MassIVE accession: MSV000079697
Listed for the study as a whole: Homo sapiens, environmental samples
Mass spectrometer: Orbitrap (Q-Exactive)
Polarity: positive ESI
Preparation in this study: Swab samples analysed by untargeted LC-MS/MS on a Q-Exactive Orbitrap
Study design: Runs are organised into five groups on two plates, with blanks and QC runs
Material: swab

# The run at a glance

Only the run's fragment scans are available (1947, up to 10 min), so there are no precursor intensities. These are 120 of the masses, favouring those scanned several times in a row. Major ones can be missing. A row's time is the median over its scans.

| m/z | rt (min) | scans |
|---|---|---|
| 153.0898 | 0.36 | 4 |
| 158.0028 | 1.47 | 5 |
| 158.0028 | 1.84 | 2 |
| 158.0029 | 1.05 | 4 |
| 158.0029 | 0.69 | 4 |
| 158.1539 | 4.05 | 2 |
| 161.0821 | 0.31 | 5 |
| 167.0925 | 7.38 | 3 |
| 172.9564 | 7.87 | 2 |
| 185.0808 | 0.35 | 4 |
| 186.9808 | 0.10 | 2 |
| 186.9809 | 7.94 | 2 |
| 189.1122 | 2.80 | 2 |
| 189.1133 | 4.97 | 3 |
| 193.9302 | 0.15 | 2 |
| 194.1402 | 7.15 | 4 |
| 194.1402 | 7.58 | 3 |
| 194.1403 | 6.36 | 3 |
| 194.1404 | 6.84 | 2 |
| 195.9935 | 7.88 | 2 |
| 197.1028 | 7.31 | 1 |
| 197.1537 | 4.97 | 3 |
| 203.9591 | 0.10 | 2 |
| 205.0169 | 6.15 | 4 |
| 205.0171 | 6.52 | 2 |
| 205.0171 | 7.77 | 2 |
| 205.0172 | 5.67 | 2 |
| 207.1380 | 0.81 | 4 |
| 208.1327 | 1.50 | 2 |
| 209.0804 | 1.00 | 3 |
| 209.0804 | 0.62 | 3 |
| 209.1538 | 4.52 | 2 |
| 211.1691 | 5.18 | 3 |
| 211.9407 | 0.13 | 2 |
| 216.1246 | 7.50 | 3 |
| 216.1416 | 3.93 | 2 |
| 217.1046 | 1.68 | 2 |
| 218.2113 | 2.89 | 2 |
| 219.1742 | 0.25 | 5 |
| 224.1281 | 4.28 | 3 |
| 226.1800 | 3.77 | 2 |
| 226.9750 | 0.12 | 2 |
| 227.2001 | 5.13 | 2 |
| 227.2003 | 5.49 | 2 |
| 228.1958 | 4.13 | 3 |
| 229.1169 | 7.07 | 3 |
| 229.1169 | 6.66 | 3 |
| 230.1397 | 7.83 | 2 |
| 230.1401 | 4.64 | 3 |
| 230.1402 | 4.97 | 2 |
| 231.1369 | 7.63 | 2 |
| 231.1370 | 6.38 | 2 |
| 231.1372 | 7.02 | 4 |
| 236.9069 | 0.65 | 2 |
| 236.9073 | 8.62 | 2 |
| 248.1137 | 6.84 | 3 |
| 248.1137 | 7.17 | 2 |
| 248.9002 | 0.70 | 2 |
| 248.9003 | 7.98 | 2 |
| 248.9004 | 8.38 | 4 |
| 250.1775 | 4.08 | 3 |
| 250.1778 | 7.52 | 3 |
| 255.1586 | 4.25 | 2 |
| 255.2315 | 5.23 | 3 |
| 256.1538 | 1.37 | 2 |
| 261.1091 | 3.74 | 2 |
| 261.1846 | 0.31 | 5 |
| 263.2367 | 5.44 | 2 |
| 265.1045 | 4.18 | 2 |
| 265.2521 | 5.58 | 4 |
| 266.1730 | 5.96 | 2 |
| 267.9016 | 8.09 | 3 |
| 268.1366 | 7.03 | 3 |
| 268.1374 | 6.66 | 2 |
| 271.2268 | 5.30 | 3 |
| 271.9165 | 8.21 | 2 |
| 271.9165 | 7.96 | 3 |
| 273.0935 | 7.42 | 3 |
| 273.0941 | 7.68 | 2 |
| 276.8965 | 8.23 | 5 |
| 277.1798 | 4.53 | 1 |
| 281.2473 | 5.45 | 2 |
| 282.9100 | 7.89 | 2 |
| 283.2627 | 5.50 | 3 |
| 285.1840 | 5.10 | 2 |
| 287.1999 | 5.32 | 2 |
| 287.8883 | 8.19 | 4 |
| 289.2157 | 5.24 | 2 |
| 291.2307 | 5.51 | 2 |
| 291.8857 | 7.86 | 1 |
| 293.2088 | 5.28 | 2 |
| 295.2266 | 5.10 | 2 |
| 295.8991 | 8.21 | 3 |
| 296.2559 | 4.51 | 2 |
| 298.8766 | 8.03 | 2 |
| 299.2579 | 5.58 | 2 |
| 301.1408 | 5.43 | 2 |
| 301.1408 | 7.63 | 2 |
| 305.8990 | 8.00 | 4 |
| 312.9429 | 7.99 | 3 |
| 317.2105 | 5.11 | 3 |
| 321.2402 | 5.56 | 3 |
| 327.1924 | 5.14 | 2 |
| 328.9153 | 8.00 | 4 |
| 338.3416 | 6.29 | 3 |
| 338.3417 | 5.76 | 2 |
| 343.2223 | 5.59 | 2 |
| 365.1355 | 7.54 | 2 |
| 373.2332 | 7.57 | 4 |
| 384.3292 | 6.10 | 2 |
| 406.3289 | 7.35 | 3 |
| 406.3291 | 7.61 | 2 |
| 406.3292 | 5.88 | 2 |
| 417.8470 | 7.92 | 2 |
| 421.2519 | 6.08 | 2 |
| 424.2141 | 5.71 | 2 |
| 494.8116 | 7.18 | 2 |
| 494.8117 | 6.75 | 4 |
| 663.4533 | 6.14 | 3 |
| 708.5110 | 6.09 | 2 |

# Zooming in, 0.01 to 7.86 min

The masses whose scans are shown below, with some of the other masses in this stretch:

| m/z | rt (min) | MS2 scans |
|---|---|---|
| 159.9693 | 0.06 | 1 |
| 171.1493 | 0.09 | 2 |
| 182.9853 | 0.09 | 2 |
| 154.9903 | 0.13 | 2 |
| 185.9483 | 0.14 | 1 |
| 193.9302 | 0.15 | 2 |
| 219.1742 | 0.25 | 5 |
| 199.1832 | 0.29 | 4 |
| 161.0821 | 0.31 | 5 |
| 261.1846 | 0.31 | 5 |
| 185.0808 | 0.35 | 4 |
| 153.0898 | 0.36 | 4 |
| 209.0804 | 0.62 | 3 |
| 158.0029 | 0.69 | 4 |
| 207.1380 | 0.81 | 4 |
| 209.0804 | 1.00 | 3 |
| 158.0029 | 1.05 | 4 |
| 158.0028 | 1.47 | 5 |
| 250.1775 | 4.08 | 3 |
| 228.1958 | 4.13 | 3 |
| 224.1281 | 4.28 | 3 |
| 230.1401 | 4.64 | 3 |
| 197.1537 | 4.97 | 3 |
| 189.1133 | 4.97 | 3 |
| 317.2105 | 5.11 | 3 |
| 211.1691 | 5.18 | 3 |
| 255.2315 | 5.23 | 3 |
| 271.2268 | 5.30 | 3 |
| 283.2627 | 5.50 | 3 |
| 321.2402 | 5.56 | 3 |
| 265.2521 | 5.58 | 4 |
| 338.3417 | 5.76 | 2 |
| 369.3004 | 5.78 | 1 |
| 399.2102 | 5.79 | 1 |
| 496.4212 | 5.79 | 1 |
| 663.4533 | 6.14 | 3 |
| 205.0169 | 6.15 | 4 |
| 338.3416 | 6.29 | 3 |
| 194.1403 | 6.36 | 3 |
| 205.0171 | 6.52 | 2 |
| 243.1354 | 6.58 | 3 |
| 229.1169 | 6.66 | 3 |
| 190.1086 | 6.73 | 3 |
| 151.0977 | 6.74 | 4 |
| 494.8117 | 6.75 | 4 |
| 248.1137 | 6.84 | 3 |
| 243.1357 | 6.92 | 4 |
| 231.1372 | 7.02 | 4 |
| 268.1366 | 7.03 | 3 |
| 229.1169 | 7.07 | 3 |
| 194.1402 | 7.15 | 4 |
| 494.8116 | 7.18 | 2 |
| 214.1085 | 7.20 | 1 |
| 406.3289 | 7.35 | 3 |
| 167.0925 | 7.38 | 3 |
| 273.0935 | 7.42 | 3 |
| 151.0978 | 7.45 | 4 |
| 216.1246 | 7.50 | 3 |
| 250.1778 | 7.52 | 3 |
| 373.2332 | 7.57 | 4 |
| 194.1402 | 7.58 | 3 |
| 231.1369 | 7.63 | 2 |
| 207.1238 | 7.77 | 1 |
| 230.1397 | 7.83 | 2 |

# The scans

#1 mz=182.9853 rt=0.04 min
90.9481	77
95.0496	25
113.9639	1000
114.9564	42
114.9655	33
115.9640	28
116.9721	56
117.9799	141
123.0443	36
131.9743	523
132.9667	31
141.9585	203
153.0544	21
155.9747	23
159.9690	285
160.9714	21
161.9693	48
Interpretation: Reads as inorganic or metal-containing ion. Estimated probability 0.80.

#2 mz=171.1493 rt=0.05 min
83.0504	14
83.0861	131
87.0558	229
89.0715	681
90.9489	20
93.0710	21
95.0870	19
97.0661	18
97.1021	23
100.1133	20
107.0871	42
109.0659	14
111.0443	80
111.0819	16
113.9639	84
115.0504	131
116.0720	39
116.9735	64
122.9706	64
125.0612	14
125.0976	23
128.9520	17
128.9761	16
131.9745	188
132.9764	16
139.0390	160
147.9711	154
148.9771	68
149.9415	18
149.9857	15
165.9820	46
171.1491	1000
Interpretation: Likely formula C9H18N2O ([M+H]+, ion C9H19N2O+). Estimated probability 0.89.

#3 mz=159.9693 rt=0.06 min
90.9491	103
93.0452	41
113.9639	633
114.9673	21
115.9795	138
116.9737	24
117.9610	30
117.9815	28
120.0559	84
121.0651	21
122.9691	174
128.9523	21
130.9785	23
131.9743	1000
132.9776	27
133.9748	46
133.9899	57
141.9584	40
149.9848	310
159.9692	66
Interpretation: Reads as inorganic or metal-containing ion. Estimated probability 0.80.

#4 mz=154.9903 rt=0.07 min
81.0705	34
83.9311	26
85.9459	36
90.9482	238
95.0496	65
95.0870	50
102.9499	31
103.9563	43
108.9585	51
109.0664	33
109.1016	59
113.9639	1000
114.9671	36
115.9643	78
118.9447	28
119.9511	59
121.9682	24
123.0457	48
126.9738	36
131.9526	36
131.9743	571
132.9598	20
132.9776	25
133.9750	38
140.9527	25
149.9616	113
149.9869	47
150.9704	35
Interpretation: Reads as inorganic or metal-containing ion. Estimated probability 0.80.

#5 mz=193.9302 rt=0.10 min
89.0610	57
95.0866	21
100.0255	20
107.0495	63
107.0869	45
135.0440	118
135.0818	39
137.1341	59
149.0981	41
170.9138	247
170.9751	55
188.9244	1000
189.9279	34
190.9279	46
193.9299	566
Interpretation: Reads as inorganic or metal-containing ion. A better scan would help confirm this. Estimated probability 0.78.

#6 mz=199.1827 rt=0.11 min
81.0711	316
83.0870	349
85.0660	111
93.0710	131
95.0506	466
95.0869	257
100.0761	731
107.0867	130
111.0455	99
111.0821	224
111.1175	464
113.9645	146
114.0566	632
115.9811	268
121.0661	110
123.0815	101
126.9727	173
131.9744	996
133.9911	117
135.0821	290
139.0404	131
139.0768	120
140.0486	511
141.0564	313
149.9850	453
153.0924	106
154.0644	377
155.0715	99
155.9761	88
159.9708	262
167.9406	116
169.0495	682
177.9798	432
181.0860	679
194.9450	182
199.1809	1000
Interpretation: Fragments with one fitting formula: 111.1175 C8H15+, 100.0761 C5H10NO+. No confident formula. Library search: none.

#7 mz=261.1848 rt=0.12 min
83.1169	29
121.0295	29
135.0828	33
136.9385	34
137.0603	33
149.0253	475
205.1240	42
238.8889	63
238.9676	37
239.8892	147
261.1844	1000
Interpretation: Best ion formula, uncertain: C17H25O2+. A better scan would help confirm this.

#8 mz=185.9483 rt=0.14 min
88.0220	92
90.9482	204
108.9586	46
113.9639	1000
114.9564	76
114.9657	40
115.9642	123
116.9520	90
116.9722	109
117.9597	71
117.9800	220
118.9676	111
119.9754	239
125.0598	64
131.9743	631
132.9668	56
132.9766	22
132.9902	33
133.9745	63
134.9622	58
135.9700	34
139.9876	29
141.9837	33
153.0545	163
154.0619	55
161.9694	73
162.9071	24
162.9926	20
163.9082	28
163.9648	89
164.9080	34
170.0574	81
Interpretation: Reads as inorganic or metal-containing ion. Estimated probability 0.80.

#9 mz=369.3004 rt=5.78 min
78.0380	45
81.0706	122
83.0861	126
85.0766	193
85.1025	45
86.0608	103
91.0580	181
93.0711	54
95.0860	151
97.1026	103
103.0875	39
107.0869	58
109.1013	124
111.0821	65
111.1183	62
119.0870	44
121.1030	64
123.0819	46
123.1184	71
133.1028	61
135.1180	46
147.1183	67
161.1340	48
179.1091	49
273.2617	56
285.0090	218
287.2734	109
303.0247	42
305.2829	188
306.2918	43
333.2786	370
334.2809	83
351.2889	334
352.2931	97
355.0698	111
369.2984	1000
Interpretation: Fragments with one fitting formula: 109.1013 C8H13+, 95.0860 C7H11+, 85.0766 C4H9N2+, 83.0861 C6H11+, 81.0706 C6H9+. No confident formula. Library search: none.

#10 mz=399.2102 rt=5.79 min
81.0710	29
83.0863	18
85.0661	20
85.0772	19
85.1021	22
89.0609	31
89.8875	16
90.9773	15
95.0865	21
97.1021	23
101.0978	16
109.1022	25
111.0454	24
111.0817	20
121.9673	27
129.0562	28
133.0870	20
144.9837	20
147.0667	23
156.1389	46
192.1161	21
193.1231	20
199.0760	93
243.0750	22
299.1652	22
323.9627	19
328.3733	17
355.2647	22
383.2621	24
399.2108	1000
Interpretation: Fragments with one fitting formula: 156.1389 C9H18NO+, 147.0667 C7H7N4+. No confident formula. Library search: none.

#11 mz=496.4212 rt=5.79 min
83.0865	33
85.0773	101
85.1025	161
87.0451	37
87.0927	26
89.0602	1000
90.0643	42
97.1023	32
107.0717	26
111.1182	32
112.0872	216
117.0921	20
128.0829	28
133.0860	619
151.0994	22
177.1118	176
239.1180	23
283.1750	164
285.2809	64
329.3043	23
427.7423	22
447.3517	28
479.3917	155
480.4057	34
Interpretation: Likely formula C26H54O7 ([M+NH4]+, ion C26H58NO7+). A better scan would help confirm this. Estimated probability 0.85.
Chance of each structure for C26H54O7 [M+NH4]+:
  3,6,9,12,15,18-Hexaoxadotriacontan-1-ol, CCCCCCCCCCCCCCOCCOCCOCCOCCOCCOCCO: 28%
  CCCCCCCCCCCCC(C)OCCOCCOCCOCCOCCOCCO (in silico): 5%
  not listed: 67%

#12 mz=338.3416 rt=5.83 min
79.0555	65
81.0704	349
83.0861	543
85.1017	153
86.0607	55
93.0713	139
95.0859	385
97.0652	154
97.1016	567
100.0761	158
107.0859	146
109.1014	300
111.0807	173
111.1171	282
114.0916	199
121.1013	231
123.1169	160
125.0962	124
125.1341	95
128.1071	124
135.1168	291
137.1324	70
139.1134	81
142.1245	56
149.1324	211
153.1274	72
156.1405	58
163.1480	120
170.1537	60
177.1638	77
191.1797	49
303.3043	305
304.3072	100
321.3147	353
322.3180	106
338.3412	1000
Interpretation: Ion formula C22H44NO+; adduct and structure open. Estimated probability 1.00.

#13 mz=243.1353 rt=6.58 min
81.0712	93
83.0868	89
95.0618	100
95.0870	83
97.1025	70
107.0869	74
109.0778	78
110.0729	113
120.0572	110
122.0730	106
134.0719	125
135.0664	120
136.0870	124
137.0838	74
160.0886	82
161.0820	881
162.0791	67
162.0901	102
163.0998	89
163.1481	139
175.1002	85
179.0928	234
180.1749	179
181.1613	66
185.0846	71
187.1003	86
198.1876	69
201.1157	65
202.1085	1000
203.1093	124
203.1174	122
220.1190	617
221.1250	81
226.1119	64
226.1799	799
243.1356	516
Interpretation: Ion formula C12H15N6+; adduct and structure open. This ion alone may not settle the call. Estimated probability 0.97.

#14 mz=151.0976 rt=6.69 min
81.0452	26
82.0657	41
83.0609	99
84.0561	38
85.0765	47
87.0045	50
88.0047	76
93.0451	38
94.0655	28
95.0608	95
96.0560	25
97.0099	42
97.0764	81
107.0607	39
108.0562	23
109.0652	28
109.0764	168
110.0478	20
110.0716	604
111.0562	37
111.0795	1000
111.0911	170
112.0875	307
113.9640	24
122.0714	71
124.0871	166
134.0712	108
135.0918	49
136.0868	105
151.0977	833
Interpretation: Ion formula C7H11N4+; adduct and structure open. Estimated probability 0.99.

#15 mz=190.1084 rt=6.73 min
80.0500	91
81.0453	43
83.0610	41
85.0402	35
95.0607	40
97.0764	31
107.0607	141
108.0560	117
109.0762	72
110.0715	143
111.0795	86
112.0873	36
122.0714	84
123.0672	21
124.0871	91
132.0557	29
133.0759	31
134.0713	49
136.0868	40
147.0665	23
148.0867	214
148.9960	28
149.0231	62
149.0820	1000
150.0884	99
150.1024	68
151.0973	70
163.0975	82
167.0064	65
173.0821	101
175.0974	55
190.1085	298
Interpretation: Ion formula C9H12N5+; adduct and structure open. Estimated probability 0.97.

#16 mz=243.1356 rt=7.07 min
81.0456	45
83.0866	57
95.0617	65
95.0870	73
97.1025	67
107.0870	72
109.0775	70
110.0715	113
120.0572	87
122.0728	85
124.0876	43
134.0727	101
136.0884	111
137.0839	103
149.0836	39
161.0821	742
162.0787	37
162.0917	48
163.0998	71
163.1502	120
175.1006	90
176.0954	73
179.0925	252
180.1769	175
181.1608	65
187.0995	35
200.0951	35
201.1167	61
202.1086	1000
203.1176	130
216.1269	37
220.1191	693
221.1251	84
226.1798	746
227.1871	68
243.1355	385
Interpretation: Ion formula C12H15N6+; adduct and structure open. This ion alone may not settle the call. Estimated probability 0.96.

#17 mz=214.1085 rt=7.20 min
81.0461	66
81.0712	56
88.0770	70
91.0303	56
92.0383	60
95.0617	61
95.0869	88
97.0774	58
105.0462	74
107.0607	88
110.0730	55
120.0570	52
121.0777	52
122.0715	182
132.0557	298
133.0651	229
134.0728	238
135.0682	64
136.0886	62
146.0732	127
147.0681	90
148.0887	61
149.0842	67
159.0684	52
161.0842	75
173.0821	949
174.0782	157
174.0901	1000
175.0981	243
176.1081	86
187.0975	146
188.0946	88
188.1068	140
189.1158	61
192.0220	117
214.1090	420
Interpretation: Ion formula C11H12N5+; adduct and structure open. Estimated probability 0.96.

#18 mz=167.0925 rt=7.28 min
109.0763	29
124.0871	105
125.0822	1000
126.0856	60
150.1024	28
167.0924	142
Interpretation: Likely formula C7H10N4O ([M+H]+, ion C7H11N4O+). Estimated probability 0.95.
Chance of each structure for C7H10N4O [M+H]+:
  CC(=O)Nc1nc(C)nc(C)n1 (in silico): 6%
  CC(=O)Nc1nnc(C)c(C)n1 (in silico): 5%
  N-[6-(methylamino)pyrimidin-4-yl]acetamide, CNc1cc(NC(C)=O)ncn1: 4%
  not listed: 85%

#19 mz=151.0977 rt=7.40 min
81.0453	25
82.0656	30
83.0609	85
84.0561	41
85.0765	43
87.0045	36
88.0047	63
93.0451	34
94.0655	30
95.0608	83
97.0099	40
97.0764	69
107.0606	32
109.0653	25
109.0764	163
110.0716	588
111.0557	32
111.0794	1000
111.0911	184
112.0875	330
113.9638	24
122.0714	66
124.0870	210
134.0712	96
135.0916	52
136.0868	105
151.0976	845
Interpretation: Ion formula C7H11N4+; adduct and structure open. Estimated probability 0.99.

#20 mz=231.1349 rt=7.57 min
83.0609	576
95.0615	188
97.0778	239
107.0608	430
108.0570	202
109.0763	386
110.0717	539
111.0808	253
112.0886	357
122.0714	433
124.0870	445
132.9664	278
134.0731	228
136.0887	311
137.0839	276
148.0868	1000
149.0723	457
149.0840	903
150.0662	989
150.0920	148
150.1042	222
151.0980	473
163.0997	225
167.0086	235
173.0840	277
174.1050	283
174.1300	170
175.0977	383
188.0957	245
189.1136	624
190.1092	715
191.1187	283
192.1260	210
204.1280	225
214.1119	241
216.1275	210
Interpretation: Ion formula C11H15N6+; adduct and structure open. This ion alone may not settle the call. Estimated probability 0.95.

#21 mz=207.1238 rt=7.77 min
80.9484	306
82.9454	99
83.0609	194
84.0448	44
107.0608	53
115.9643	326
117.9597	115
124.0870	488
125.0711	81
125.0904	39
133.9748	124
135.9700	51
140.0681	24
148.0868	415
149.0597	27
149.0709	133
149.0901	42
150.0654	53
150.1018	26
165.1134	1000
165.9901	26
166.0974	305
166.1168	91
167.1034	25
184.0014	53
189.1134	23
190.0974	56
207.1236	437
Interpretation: Ion formula C10H15N4O+; adduct and structure open. Estimated probability 0.95.

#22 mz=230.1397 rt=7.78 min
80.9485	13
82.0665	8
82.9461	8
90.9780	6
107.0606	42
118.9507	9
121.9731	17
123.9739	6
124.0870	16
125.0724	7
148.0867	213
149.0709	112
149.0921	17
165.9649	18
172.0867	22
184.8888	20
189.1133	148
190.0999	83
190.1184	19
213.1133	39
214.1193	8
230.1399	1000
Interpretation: Ion formula C12H16N5+; adduct and structure open. Estimated probability 0.94.

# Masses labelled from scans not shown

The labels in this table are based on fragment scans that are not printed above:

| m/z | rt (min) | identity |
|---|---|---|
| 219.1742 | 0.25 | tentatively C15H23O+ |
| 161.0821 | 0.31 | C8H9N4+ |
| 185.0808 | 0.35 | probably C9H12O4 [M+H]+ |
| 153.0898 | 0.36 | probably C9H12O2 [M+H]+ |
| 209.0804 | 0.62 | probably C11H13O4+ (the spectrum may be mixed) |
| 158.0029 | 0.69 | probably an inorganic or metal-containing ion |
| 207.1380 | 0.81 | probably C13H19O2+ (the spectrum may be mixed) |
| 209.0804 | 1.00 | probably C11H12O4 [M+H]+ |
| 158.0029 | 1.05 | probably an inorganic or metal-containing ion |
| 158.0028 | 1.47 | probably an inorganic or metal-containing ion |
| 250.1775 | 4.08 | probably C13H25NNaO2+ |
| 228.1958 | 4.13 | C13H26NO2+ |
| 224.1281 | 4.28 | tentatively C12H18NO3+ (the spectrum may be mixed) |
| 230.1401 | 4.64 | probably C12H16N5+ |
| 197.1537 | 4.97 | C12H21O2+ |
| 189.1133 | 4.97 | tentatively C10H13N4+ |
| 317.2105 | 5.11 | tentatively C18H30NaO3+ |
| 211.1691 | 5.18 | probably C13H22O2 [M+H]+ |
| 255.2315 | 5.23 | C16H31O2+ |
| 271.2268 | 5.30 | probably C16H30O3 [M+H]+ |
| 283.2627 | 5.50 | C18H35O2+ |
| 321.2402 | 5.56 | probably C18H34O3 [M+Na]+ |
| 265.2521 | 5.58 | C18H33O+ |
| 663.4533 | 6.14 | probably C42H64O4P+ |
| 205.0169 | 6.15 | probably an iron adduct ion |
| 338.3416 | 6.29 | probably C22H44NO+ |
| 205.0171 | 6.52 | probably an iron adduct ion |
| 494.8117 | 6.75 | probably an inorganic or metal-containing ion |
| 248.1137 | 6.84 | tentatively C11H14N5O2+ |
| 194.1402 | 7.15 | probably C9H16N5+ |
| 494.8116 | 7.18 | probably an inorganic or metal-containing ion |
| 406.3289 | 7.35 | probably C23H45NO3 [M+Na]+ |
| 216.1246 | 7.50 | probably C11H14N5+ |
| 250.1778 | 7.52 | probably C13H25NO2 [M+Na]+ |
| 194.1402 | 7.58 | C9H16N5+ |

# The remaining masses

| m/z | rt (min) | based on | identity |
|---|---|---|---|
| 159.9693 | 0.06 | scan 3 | probably an inorganic or metal-containing ion |
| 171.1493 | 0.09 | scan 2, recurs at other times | probably C9H18N2O [M+H]+ (perhaps background, or a peak's tail) |
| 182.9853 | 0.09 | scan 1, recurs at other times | probably an inorganic or metal-containing ion (perhaps background, or a peak's tail) |
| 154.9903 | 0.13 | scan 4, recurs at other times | probably an inorganic or metal-containing ion (perhaps background, or a peak's tail) |
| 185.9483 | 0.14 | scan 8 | probably an inorganic or metal-containing ion |
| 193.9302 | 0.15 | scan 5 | probably an inorganic or metal-containing ion |
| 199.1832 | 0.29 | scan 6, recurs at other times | no label (perhaps background, or a peak's tail) |
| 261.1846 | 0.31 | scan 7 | tentatively C17H25O2+ |
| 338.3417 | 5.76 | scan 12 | C22H44NO+ |
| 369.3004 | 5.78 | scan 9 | no label |
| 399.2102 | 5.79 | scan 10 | no label |
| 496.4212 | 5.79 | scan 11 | probably C26H54O7 [M+NH4]+ |
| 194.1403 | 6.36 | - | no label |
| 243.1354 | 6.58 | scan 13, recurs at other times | probably C12H15N6+ (perhaps background, or a peak's tail) |
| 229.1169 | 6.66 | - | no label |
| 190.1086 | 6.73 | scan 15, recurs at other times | C9H12N5+ (perhaps background, or a peak's tail) |
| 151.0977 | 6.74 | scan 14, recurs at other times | C7H11N4+ (perhaps background, or a peak's tail) |
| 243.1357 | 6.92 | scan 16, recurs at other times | probably C12H15N6+ (perhaps background, or a peak's tail) |
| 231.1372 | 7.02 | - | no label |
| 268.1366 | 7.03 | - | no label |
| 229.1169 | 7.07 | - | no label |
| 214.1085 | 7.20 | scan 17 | C11H12N5+ |
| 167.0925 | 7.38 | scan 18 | probably C7H10N4O [M+H]+ |
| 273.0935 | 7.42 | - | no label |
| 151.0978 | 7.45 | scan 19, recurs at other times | C7H11N4+ (perhaps background, or a peak's tail) |
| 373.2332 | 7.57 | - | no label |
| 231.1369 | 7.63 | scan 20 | probably C11H15N6+ |
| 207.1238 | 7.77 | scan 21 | C10H15N4O+ |
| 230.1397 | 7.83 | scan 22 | C12H16N5+ |